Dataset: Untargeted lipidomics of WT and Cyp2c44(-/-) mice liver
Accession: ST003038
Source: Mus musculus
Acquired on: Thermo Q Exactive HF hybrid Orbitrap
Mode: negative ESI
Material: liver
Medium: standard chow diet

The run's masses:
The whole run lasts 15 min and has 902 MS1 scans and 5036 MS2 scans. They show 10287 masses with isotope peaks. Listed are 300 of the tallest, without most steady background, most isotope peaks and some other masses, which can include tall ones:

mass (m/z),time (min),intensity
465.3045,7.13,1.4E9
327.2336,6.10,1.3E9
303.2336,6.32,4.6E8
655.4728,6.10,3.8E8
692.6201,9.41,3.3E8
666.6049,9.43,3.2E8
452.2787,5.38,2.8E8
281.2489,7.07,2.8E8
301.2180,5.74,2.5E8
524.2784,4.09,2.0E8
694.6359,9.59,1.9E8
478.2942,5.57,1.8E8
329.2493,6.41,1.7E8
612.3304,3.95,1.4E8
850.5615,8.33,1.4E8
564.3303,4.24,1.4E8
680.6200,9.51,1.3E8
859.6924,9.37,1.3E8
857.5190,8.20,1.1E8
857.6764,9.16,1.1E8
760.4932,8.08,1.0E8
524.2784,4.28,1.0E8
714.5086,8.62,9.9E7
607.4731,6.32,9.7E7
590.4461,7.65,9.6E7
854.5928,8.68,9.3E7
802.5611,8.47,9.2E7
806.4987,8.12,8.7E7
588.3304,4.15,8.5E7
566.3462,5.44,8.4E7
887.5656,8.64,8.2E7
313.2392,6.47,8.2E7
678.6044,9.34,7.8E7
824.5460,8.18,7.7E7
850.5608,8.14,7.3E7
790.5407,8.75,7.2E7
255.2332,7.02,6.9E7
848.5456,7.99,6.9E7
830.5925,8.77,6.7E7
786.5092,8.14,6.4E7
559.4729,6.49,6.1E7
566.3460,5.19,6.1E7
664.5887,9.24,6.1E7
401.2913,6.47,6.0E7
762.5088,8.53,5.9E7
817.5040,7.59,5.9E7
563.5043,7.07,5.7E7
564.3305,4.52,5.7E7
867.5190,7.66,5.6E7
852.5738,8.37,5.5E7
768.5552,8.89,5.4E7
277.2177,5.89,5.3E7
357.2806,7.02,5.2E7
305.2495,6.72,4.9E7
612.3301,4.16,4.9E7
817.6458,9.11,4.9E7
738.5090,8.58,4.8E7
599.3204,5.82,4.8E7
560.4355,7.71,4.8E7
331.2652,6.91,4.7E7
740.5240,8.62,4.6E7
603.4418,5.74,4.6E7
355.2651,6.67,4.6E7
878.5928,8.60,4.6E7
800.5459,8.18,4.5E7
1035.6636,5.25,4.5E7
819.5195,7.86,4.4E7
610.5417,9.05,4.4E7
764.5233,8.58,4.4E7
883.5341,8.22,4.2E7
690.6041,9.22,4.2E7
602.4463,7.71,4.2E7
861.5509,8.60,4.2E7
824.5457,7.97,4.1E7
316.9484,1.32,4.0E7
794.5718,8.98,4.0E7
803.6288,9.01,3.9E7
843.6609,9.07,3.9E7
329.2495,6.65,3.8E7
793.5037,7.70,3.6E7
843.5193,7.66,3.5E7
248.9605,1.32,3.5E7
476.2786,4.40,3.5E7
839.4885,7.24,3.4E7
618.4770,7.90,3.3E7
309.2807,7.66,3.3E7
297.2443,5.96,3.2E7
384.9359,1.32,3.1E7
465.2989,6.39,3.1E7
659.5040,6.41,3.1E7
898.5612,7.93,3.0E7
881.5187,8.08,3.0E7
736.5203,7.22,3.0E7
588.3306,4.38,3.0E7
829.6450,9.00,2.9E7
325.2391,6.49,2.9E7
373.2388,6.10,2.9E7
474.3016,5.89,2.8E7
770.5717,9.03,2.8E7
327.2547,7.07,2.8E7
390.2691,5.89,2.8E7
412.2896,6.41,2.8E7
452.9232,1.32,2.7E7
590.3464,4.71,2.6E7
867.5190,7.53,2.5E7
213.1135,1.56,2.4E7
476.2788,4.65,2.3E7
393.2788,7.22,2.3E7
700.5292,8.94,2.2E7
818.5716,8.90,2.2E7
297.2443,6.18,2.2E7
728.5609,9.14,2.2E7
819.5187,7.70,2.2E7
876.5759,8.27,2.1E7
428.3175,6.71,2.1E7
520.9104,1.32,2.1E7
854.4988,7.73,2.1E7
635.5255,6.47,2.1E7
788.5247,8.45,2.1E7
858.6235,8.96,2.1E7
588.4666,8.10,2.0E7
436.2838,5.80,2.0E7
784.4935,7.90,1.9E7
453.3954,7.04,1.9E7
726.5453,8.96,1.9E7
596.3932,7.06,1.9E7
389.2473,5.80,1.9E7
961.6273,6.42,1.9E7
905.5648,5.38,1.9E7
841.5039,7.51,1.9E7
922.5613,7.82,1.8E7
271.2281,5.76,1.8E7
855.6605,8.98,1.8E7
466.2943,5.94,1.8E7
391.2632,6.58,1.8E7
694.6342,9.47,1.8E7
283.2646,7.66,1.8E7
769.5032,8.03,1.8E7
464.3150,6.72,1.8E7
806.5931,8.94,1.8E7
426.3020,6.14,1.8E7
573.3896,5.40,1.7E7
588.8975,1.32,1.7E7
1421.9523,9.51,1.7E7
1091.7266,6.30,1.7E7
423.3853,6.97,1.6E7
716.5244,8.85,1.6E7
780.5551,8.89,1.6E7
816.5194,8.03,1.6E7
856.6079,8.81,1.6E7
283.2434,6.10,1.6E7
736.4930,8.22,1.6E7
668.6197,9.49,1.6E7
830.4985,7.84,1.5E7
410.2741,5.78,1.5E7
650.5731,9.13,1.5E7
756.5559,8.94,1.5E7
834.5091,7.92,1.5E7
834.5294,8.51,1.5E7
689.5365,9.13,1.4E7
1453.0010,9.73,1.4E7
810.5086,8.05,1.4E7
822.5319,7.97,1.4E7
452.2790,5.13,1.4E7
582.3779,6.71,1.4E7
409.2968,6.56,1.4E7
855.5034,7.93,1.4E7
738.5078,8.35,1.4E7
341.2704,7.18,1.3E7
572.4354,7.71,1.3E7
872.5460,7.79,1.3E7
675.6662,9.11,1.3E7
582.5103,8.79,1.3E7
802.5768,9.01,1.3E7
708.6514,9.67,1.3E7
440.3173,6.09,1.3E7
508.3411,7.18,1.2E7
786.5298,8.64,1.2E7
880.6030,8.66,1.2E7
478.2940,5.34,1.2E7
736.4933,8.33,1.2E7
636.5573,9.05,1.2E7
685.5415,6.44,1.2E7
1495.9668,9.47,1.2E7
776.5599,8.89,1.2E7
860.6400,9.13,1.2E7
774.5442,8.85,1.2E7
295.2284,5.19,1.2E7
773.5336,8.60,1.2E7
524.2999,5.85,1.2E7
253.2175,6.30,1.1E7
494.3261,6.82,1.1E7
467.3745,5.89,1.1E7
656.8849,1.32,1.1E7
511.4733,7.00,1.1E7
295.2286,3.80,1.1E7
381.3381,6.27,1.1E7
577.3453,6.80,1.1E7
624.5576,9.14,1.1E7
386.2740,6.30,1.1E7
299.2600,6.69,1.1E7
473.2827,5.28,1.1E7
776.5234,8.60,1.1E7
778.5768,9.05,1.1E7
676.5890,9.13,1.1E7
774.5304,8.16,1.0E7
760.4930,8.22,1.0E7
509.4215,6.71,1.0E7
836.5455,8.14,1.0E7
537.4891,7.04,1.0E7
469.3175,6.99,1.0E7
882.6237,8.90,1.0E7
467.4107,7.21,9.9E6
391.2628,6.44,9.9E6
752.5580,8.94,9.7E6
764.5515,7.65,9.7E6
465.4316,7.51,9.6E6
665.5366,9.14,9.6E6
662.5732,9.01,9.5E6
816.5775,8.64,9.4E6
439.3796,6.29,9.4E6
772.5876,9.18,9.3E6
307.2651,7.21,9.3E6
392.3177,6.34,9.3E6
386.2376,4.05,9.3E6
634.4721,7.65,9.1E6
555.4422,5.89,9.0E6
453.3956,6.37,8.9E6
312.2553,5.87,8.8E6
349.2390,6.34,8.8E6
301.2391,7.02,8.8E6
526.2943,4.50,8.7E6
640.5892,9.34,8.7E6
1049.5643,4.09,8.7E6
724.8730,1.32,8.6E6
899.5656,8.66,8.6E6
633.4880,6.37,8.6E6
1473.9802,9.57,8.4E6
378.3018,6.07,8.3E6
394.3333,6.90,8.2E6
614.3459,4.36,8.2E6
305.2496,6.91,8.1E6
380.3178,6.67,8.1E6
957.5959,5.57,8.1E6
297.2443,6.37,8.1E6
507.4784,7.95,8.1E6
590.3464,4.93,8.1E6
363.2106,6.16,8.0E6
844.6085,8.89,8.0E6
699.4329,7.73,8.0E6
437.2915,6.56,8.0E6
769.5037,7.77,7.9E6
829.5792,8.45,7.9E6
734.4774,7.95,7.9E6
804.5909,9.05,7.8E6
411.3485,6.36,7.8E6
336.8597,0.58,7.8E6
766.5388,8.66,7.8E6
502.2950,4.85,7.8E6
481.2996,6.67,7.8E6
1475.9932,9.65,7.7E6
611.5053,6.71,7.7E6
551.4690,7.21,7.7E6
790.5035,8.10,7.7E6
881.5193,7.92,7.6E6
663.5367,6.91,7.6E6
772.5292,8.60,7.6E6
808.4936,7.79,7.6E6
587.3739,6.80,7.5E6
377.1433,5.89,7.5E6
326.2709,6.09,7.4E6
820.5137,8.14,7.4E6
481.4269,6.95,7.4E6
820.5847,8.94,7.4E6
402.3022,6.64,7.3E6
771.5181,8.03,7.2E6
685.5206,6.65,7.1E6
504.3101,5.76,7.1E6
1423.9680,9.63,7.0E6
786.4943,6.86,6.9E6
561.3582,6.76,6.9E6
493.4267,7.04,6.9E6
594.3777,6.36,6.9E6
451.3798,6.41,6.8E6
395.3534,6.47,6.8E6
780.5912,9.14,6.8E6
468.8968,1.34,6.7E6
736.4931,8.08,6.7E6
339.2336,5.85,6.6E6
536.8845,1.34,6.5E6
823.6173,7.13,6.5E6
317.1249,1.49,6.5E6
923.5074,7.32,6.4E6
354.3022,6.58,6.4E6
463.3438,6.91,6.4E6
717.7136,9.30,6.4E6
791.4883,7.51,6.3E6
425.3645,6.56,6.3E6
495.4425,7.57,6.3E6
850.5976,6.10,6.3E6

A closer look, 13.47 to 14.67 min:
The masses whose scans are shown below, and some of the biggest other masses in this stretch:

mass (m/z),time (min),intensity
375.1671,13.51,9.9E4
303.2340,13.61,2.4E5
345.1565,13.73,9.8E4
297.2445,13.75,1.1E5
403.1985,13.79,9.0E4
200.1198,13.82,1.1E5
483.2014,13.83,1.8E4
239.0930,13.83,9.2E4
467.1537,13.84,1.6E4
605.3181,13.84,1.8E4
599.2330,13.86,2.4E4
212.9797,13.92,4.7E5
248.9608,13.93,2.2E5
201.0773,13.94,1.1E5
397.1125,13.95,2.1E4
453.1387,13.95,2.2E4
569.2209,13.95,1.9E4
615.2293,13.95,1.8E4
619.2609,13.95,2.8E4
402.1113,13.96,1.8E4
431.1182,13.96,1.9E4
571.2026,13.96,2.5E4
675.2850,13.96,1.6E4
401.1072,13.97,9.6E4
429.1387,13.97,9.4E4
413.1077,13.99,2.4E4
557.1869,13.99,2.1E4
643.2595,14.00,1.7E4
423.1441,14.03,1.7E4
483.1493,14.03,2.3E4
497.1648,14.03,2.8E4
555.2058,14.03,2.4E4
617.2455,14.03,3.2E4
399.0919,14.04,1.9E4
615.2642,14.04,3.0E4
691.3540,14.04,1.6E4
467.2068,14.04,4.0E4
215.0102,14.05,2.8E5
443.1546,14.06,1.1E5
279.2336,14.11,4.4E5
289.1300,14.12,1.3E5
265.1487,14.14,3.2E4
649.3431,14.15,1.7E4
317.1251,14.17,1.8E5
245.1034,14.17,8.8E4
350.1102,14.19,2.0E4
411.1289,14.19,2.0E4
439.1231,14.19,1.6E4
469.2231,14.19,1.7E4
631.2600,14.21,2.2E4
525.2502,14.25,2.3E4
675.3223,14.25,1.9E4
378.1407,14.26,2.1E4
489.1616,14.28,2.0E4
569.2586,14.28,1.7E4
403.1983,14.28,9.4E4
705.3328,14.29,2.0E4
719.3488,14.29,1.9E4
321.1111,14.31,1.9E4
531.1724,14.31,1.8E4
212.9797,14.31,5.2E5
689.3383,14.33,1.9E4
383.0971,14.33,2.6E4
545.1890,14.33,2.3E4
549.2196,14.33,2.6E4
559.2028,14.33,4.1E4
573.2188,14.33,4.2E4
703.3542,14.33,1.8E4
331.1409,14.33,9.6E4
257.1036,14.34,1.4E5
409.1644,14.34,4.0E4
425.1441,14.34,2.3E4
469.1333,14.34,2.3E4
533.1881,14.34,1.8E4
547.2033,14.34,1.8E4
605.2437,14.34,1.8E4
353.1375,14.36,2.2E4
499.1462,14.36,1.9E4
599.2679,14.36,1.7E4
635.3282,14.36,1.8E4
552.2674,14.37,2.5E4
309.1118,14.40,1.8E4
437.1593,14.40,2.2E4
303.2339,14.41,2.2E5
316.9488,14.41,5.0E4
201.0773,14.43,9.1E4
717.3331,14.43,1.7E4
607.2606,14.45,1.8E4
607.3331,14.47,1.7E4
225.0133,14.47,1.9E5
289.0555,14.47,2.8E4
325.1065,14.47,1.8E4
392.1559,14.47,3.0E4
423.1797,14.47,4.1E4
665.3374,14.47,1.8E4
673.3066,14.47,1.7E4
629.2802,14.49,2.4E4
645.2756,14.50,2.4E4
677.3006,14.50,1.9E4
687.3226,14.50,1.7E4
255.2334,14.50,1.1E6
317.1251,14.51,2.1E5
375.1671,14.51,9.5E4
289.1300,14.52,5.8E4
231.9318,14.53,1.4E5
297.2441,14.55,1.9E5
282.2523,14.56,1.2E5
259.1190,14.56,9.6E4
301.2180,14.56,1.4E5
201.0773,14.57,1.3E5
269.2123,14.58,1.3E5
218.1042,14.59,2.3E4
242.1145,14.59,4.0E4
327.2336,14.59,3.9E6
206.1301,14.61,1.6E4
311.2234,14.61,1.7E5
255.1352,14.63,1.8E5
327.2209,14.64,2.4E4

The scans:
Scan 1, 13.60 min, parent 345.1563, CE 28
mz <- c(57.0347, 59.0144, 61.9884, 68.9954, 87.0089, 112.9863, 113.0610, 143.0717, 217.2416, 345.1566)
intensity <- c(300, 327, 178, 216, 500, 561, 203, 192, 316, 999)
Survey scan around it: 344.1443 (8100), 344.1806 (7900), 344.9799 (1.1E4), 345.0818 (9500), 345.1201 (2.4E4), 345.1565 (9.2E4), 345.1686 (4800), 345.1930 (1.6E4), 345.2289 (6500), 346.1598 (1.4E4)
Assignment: Reads as magnesium adduct ion (MgC15H28NO4Cl-).

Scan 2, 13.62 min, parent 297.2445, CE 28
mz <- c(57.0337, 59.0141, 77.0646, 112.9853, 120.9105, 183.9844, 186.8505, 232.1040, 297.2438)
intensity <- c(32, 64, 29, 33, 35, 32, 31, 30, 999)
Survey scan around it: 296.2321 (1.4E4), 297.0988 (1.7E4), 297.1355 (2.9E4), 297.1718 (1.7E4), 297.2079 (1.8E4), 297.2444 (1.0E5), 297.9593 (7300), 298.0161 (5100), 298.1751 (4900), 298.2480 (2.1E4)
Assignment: Ion formula probably C18H33O3-.

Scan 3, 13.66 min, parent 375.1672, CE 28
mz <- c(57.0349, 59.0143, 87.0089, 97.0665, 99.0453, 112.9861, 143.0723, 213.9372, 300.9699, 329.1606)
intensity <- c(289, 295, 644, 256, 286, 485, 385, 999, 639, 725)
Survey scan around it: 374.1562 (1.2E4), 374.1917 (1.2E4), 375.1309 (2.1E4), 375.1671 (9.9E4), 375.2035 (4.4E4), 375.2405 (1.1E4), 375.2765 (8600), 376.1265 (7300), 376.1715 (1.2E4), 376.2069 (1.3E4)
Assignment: Precursor loses CH2O2 to 329.1606. Ion formula probably C17H27O9-. A better scan would help confirm this. Some main peaks are unassigned, so the spectrum may be mixed.

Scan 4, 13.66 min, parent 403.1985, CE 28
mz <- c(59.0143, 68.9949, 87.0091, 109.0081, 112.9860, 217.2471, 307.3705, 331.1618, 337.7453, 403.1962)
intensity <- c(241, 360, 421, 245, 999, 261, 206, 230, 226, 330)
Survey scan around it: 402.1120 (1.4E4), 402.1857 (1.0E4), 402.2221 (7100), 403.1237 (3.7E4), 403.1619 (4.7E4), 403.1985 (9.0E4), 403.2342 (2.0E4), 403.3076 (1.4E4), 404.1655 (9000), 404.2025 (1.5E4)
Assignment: Fragments with one fitting formula: 87.0091 C3H3O3-, 59.0143 C2H3O2-. No formula scored well. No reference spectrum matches. The spectrum may be mixed.

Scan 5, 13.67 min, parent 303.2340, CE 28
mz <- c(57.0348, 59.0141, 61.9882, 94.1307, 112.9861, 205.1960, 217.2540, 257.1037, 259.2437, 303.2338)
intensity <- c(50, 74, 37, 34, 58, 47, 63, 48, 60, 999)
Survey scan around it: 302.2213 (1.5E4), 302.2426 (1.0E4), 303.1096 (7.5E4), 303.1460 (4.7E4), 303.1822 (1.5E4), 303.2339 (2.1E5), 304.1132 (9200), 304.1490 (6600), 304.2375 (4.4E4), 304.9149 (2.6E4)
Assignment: Precursor loses CO2 to 259.2437. Fragment formulas: 259.2437 C19H31-, 205.1960 C15H25-, 59.0141 C2H3O2-, 57.0348 C3H5O-. Ion formula probably C20H31O2-.

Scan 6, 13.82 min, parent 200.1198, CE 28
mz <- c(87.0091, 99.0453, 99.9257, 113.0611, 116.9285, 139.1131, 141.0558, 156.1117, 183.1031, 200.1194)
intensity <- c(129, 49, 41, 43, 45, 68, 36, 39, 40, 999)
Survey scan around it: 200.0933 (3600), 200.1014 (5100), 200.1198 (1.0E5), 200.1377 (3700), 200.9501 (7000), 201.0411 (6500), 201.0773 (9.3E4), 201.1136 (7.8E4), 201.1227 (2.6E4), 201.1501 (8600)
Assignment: Fragments with one fitting formula: 139.1131 C9H15O-. No formula scored well. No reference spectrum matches.

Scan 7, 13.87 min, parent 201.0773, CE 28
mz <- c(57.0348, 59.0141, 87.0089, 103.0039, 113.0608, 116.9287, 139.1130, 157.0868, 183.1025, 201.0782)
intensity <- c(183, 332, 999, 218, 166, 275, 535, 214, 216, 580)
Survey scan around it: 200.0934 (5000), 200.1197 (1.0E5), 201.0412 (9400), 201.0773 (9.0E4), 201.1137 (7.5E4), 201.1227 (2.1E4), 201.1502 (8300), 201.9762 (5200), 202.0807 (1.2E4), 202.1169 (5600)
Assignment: Ion formula probably C9H13O5-. A better scan would help confirm this. The spectrum may be mixed.

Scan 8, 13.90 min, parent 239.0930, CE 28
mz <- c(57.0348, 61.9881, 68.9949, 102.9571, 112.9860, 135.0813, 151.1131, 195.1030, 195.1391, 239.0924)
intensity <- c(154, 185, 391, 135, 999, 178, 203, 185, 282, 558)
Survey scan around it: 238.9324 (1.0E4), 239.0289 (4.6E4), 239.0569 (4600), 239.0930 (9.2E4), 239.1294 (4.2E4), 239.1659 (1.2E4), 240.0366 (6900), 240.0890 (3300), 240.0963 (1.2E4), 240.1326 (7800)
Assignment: The ion is C12H15O5-. This ion alone may not settle the call. Some main peaks are unassigned, so the spectrum may be mixed. The spectrum may be mixed.

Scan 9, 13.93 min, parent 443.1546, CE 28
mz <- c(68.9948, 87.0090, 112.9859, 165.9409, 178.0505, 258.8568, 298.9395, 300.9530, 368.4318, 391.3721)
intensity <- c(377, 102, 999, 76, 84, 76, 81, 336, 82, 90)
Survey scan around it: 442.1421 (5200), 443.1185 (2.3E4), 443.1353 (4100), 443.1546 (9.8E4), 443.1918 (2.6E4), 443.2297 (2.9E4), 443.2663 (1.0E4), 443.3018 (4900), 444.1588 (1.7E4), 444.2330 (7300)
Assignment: Ion formula probably C18H28NaO11-. This ion alone may not settle the call. The spectrum may be mixed.

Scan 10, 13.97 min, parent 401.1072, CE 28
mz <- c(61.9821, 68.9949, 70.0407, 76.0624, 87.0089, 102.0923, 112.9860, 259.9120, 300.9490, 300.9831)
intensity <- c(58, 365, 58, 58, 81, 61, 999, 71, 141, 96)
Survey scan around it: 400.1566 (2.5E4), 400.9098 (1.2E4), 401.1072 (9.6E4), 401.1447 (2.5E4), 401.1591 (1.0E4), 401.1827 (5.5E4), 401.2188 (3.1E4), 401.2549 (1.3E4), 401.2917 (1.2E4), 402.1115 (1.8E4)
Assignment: Fragments with one fitting formula: 87.0089 C3H3O3-, 70.0407 C2H4N3-. No formula scored well. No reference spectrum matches. The spectrum may be mixed.

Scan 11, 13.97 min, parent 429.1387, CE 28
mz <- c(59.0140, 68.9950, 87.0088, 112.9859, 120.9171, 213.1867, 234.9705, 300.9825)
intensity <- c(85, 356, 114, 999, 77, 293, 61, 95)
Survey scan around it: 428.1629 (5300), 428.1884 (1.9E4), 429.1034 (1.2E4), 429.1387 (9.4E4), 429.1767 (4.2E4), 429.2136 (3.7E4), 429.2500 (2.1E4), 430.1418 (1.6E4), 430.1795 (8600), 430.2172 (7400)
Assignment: Fragments with one fitting formula: 87.0088 C3H3O3-, 59.0140 C2H3O2-. No formula scored well. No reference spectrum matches. The spectrum may be mixed.

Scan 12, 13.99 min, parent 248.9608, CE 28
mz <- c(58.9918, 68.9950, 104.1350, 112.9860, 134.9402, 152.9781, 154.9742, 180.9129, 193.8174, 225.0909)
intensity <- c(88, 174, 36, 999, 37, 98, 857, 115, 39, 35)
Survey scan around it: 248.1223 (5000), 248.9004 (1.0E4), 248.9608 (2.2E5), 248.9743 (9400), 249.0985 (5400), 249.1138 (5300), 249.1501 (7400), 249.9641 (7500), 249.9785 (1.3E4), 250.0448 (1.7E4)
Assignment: Likely inorganic or metal-containing ion.

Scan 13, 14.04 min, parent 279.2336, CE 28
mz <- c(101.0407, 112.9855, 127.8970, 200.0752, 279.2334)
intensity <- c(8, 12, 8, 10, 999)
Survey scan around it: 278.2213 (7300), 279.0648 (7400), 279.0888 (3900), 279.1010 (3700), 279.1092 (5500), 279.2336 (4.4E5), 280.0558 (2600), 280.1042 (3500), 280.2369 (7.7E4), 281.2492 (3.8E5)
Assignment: Ion formula probably C18H31O2-. A better scan would help confirm this.

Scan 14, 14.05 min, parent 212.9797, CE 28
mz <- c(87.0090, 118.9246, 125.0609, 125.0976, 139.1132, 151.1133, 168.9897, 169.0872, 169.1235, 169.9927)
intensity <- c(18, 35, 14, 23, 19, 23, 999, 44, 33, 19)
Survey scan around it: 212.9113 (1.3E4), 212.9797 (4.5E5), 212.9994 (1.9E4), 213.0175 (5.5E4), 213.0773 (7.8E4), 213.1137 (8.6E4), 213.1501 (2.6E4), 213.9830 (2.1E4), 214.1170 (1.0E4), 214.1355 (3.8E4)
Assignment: Precursor loses CO2 to 168.9897. Tentatively PFBA, O=C(O)C(F)(F)C(F)(F)C(F)(F)F (C4HF7O2, [M-H]-).
Ranked candidates for C4HF7O2 [M-H]-:
PFBA, O=C(O)C(F)(F)C(F)(F)C(F)(F)F: 0.58
something else: 0.42

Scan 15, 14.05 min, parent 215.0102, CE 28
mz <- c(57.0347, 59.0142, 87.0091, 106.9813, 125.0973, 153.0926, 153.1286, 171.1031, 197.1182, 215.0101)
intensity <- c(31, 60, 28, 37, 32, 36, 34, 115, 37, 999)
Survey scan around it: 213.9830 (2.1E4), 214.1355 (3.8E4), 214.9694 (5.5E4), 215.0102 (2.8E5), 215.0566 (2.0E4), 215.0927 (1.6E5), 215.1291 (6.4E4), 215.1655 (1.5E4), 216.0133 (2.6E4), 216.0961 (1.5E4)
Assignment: Fragments with one fitting formula: 87.0091 C3H3O3-, 59.0142 C2H3O2-, 57.0347 C3H5O-. No formula scored well. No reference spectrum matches. The spectrum may be mixed.

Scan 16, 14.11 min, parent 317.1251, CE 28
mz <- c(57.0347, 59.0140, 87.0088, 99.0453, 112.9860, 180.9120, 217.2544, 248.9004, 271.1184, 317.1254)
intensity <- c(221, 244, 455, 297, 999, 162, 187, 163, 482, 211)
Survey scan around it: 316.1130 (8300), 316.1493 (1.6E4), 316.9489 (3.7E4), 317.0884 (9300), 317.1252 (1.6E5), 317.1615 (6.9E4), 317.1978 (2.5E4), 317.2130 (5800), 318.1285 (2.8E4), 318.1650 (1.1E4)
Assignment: Ion formula probably C14H21O8-. This ion alone may not settle the call. The spectrum may be mixed.

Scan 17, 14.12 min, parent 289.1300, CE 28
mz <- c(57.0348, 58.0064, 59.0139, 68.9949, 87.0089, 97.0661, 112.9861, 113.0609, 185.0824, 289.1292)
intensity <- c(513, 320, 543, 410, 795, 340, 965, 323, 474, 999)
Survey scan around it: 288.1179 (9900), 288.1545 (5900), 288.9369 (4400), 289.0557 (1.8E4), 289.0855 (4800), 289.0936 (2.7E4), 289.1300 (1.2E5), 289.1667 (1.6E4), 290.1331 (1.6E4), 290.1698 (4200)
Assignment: The ion is C13H21O7-. This ion alone may not settle the call.

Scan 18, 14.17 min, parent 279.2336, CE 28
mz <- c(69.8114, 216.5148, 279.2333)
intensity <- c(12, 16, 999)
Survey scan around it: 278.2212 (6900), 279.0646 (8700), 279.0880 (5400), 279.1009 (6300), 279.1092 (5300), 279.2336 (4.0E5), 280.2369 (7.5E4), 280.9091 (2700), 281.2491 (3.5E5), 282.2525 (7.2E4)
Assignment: Ion formula probably C18H31O2-. A better scan would help confirm this.

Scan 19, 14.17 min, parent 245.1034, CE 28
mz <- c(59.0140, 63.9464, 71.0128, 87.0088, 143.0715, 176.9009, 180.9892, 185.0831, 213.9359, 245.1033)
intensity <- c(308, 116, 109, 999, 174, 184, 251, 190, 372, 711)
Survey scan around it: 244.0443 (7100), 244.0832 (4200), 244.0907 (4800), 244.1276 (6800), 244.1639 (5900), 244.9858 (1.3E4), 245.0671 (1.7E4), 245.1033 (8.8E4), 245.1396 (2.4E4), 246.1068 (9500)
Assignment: Precursor loses C2H4O2 to 185.0831. The ion is C11H17O6-. A better scan would help confirm this.

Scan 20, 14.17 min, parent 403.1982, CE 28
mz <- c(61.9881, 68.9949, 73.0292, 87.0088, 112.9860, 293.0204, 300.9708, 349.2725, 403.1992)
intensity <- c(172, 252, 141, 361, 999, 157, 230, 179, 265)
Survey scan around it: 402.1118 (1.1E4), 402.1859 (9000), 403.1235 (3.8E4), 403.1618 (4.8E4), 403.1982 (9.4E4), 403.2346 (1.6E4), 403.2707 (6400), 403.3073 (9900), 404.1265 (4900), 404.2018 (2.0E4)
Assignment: Fragments with one fitting formula: 87.0088 C3H3O3-, 73.0292 C3H5O2-. No formula scored well. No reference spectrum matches. The spectrum may be mixed.

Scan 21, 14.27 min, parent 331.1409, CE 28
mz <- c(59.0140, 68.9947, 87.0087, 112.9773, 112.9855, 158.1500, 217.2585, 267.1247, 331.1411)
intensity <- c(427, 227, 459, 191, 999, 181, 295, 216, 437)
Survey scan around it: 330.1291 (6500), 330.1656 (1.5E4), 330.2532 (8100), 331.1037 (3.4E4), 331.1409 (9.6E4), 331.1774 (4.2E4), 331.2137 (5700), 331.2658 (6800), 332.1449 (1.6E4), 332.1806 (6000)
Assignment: Precursor loses CH2O2 + H2O to 267.1247. Ion formula probably C15H23O8-. This ion alone may not settle the call.

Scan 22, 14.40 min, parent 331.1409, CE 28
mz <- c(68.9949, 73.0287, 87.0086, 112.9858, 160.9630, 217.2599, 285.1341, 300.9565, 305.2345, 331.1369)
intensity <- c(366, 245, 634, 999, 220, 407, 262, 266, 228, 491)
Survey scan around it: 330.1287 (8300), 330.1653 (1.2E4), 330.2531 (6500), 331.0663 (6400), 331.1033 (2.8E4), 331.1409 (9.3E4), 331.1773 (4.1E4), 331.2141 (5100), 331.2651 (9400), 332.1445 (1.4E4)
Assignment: Ion formula probably C15H23O8-. A better scan would help confirm this. The spectrum may be mixed.

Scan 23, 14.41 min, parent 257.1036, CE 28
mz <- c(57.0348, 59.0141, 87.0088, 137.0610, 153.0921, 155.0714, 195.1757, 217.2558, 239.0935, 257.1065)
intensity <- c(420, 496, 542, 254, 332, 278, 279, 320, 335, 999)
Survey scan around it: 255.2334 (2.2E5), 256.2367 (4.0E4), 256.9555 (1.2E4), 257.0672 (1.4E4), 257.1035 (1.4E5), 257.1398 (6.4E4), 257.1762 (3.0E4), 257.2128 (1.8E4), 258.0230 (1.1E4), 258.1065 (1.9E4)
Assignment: Precursor loses H2O to 239.0935. Candidate ion formulas, none certain: C12H17O6-, score 0.93. Under C12H17O6-: fragments: 239.0935 C12H15O5-, 155.0714 C8H11O3-, 153.0921 C9H13O2-, 87.0088 C3H3O3-, 59.0141 C2H3O2-, 57.0348 C3H5O-. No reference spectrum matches. The spectrum may be mixed.

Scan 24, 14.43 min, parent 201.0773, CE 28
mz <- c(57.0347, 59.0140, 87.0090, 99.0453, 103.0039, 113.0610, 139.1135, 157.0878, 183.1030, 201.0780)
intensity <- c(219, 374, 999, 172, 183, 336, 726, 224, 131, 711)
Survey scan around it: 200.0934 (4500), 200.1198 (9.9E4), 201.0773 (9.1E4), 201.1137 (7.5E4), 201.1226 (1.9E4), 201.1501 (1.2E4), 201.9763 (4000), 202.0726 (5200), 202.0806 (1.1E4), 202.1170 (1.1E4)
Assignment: Ion formula probably C9H13O5-. A better scan would help confirm this. The spectrum may be mixed.

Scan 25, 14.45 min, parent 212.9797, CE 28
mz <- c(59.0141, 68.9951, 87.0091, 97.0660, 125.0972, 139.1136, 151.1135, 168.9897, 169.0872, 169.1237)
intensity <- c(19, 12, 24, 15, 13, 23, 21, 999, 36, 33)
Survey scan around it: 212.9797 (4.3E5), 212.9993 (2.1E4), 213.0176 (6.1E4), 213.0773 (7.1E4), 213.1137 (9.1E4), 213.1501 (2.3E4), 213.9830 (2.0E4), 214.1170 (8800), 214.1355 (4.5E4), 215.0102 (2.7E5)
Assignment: Precursor loses CO2 to 168.9897. Tentatively PFBA, O=C(O)C(F)(F)C(F)(F)C(F)(F)F (C4HF7O2, [M-H]-).
Ranked candidates for C4HF7O2 [M-H]-:
PFBA, O=C(O)C(F)(F)C(F)(F)C(F)(F)F: 0.58
something else: 0.42

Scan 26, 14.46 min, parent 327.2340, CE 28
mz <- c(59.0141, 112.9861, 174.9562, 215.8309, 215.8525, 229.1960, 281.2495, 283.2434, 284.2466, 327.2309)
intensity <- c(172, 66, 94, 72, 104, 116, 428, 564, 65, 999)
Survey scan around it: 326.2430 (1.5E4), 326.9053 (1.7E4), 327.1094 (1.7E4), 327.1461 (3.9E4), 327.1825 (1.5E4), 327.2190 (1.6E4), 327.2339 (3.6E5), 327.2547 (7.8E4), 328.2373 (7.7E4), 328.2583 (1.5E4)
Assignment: Precursor loses CO2 to 283.2434. Fragments with one fitting formula: 59.0141 C2H3O2-. No formula scored well. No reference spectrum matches.

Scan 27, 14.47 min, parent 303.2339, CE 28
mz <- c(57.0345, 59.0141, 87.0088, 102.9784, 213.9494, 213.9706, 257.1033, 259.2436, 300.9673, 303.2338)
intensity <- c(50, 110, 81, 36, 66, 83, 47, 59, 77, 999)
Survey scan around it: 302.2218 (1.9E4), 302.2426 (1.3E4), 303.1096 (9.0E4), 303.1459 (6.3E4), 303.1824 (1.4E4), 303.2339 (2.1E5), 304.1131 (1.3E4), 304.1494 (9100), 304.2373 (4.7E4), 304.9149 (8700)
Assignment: Precursor loses CO2 to 259.2436. Ion formula probably C20H31O2-. A better scan would help confirm this.

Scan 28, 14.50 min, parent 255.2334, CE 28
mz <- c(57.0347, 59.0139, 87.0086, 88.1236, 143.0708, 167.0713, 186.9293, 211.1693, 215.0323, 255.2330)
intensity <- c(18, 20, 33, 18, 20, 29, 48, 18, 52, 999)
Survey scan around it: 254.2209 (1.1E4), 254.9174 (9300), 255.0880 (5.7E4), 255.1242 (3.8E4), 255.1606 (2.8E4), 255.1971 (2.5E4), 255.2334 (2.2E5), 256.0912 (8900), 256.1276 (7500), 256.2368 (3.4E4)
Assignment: Fragments: 59.0139 C2H3O2-, 57.0347 C3H5O-. Likely formula C16H32O2 ([M-H]-, ion C16H31O2-).

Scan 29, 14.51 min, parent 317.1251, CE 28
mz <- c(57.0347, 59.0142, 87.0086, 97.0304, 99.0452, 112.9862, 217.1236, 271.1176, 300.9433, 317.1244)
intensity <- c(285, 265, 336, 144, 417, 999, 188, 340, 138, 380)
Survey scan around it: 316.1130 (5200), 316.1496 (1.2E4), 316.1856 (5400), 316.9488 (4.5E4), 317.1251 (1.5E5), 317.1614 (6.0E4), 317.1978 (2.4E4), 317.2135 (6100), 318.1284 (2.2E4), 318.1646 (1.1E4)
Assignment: Assigned ions: 99.0452 C5H7O2-, 87.0086 C3H3O3-, 59.0142 C2H3O2-, 57.0347 C3H5O-. The ion is C14H21O8-. The spectrum may be mixed.

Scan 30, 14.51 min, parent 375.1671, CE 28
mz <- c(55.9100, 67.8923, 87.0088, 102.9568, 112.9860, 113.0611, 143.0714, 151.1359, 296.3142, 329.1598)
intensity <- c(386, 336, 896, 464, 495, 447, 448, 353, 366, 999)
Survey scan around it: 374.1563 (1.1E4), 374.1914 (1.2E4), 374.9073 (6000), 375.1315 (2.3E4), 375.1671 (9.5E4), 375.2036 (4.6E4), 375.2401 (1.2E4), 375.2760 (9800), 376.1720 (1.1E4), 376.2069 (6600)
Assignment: Peaks explained: 329.1598 C16H25O7-, 143.0714 C7H11O3-, 113.0611 C6H9O2-, 87.0088 C3H3O3-. Ion formula probably C17H27O9-. The spectrum may be mixed.

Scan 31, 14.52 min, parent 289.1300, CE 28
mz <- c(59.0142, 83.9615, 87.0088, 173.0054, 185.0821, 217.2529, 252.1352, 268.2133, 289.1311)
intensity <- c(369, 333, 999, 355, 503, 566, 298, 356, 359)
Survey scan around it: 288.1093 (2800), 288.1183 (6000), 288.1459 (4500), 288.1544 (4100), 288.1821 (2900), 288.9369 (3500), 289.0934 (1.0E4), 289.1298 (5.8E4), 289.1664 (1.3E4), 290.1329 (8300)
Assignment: Peaks explained: 185.0821 C9H13O4-, 87.0088 C3H3O3-, 59.0142 C2H3O2-. Ion formula probably C13H21O7-.

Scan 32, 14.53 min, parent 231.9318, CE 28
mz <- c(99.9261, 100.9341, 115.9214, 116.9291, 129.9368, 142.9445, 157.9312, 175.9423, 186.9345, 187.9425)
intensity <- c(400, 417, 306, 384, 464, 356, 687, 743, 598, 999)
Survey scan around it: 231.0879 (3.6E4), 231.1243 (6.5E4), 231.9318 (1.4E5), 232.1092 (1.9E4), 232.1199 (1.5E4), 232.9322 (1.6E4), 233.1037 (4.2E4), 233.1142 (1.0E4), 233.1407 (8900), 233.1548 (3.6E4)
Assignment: Likely inorganic or metal-containing ion.

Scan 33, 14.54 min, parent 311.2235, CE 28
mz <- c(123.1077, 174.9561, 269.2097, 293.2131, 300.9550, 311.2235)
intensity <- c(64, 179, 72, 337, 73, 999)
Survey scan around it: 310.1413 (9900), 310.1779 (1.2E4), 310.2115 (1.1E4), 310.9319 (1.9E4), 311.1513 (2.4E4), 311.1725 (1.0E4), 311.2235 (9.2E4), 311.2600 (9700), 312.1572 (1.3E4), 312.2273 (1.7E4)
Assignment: Precursor loses H2O to 293.2131. The ion is C18H31O4-.

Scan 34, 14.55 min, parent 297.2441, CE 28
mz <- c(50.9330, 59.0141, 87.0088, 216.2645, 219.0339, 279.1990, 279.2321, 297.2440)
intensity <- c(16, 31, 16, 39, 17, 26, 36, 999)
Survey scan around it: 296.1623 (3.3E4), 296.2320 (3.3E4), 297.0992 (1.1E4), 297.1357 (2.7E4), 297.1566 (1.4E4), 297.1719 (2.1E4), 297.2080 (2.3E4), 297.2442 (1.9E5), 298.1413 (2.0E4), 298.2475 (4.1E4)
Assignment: Fragment formulas: 87.0088 C3H3O3-, 59.0141 C2H3O2-. The ion is C18H33O3-.

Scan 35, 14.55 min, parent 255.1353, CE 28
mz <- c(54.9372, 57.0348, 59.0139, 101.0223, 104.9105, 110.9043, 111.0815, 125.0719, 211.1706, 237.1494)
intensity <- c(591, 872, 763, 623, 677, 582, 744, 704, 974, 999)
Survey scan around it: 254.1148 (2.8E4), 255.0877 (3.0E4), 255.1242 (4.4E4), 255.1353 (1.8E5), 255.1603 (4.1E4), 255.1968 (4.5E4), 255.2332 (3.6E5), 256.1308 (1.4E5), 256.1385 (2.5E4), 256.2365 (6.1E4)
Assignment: Ion formula probably C12H19N2O4-. A better scan would help confirm this. The spectrum may be mixed.

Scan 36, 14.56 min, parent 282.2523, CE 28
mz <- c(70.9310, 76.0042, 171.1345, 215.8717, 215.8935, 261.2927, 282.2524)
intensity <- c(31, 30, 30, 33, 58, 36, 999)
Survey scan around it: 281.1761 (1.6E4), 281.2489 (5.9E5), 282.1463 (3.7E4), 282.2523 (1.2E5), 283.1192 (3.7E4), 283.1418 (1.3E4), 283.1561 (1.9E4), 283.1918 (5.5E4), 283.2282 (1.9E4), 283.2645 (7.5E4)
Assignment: Ion formula probably C18H33O2-. The selected precursor is its M+1 isotope peak.

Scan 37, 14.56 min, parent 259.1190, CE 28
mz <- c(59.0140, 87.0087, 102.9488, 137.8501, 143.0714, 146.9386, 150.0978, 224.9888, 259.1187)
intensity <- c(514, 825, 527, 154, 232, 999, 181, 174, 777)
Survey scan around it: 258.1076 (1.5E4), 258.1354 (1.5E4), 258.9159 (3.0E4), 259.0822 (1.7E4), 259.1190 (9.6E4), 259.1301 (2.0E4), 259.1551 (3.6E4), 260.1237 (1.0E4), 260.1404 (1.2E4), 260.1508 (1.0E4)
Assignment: The ion is C12H19O6-. A better scan would help confirm this. The spectrum may be mixed.

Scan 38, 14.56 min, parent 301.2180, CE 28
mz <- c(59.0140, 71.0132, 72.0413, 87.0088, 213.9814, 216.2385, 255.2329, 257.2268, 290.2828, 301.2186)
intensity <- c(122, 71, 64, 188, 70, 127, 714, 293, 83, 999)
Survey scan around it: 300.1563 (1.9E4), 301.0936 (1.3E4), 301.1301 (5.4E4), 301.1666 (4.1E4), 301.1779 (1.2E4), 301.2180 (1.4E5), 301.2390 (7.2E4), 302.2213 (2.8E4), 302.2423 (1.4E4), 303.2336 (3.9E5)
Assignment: Fragments: 257.2268 C19H29-, 71.0132 C3H3O2-, 59.0140 C2H3O2-. The ion is C20H29O2-. The spectrum may be mixed.

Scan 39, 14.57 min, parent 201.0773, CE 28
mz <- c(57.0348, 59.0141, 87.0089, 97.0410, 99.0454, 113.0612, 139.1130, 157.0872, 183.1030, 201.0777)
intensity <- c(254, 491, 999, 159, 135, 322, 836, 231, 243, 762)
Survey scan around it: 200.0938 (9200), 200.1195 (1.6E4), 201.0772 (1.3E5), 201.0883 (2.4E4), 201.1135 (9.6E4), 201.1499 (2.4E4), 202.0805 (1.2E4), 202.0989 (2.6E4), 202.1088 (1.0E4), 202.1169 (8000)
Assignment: Ion formula probably C9H13O5-. A better scan would help confirm this. The spectrum may be mixed.

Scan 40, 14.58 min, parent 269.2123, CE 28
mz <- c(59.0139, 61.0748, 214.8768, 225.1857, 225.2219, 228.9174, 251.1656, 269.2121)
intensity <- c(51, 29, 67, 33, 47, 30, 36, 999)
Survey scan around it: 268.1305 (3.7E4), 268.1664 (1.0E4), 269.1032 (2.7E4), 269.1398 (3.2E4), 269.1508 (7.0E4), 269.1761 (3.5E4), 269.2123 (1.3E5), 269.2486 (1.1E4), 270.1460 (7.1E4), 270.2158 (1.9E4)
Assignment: Precursor loses CO2 to 225.2219. Peaks explained: 225.2219 C15H29O-, 225.1857 C14H25O2-, 59.0139 C2H3O2-. Ion formula probably C16H29O3-. The spectrum may be mixed.

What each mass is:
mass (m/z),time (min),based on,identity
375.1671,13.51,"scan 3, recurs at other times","tentatively C17H27O9- (the spectrum may be mixed) (perhaps background, or a peak's tail)"
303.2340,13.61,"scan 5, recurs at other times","tentatively C20H31O2- (perhaps background, or a peak's tail)"
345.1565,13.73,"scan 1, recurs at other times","probably a magnesium adduct ion (perhaps background, or a peak's tail)"
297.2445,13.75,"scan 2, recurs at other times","tentatively C18H33O3- (perhaps background, or a peak's tail)"
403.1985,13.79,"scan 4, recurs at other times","not assigned (perhaps background, or a peak's tail)"
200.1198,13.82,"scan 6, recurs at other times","not assigned (perhaps background, or a peak's tail)"
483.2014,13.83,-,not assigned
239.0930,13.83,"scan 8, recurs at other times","probably C12H15O5- (the spectrum may be mixed) (perhaps background, or a peak's tail)"
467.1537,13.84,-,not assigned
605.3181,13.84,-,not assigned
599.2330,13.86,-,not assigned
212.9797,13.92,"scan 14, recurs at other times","tentatively PFBA, C4HF7O2 [M-H]-, usually a lab contaminant (perhaps background, or a peak's tail)"
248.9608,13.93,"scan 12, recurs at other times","probably an inorganic or metal-containing ion (perhaps background, or a peak's tail)"
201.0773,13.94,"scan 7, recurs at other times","tentatively C9H13O5- (the spectrum may be mixed) (perhaps background, or a peak's tail)"
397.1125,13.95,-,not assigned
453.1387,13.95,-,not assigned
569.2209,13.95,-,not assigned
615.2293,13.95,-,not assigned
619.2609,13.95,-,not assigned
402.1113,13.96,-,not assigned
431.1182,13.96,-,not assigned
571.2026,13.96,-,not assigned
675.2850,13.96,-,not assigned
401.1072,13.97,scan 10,not assigned
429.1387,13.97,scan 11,not assigned
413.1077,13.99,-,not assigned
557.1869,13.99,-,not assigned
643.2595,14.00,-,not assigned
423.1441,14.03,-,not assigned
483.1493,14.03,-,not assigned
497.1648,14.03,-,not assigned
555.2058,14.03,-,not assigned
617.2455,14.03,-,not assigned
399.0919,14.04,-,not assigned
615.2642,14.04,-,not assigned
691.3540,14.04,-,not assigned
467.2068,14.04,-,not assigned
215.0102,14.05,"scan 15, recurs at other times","not assigned (perhaps background, or a peak's tail)"
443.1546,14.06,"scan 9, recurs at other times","tentatively C18H28NaO11- (the spectrum may be mixed) (perhaps background, or a peak's tail)"
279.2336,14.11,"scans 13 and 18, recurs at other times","tentatively C18H31O2- (perhaps background, or a peak's tail)"
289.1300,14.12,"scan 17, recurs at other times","probably C13H21O7- (perhaps background, or a peak's tail)"
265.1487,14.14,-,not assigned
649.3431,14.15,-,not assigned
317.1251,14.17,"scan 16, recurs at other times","tentatively C14H21O8- (the spectrum may be mixed) (perhaps background, or a peak's tail)"
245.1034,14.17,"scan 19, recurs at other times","probably C11H17O6- (perhaps background, or a peak's tail)"
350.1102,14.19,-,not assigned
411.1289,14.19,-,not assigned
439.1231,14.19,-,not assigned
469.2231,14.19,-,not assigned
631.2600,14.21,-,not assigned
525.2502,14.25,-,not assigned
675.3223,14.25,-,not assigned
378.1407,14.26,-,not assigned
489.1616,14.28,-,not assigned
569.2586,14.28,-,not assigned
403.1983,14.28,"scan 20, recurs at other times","not assigned (perhaps background, or a peak's tail)"
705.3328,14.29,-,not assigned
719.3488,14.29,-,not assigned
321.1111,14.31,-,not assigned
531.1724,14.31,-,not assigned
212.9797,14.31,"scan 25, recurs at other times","tentatively PFBA, C4HF7O2 [M-H]-, usually a lab contaminant (perhaps background, or a peak's tail)"
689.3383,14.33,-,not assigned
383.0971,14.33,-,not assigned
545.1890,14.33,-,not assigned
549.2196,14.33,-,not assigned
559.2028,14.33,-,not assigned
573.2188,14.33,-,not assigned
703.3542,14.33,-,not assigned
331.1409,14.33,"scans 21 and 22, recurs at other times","tentatively C15H23O8- (perhaps background, or a peak's tail)"
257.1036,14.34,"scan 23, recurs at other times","not assigned (perhaps background, or a peak's tail)"
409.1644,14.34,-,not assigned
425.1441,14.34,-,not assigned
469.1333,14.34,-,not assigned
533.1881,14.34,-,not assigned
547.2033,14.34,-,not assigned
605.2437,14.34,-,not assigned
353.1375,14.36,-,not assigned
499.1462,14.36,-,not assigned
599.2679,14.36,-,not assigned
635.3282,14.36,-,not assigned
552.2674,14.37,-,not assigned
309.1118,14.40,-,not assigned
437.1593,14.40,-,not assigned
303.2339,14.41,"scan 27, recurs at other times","tentatively C20H31O2- (perhaps background, or a peak's tail)"
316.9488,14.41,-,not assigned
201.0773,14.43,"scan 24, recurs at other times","tentatively C9H13O5- (the spectrum may be mixed) (perhaps background, or a peak's tail)"
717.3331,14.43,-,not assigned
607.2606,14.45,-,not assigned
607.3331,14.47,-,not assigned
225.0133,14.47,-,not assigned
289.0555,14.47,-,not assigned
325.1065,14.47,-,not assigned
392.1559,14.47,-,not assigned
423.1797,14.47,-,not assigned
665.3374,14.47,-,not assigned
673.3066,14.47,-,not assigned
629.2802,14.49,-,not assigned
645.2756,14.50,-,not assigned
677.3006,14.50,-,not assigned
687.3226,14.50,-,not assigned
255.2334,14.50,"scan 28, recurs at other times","probably C16H32O2 [M-H]- (perhaps background, or a peak's tail)"
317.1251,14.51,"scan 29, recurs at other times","probably C14H21O8- (the spectrum may be mixed) (perhaps background, or a peak's tail)"
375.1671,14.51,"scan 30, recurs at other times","tentatively C17H27O9- (the spectrum may be mixed) (perhaps background, or a peak's tail)"
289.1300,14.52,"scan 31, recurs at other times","tentatively C13H21O7- (perhaps background, or a peak's tail)"
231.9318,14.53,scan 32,probably an inorganic or metal-containing ion
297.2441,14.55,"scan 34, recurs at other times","probably C18H33O3- (perhaps background, or a peak's tail)"
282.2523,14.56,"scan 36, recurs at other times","perhaps an isotope peak of C18H33O2- (perhaps background, or a peak's tail)"
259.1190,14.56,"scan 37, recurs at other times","probably C12H19O6- (the spectrum may be mixed) (perhaps background, or a peak's tail)"
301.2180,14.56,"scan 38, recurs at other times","probably C20H29O2- (the spectrum may be mixed) (perhaps background, or a peak's tail)"
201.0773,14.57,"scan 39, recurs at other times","tentatively C9H13O5- (the spectrum may be mixed) (perhaps background, or a peak's tail)"
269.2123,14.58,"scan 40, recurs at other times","tentatively C16H29O3- (the spectrum may be mixed) (perhaps background, or a peak's tail)"
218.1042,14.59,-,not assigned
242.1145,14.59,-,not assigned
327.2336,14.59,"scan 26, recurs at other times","not assigned (perhaps background, or a peak's tail)"
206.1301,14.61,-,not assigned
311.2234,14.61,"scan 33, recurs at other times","probably C18H31O4- (perhaps background, or a peak's tail)"
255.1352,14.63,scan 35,tentatively C12H19N2O4- (the spectrum may be mixed)
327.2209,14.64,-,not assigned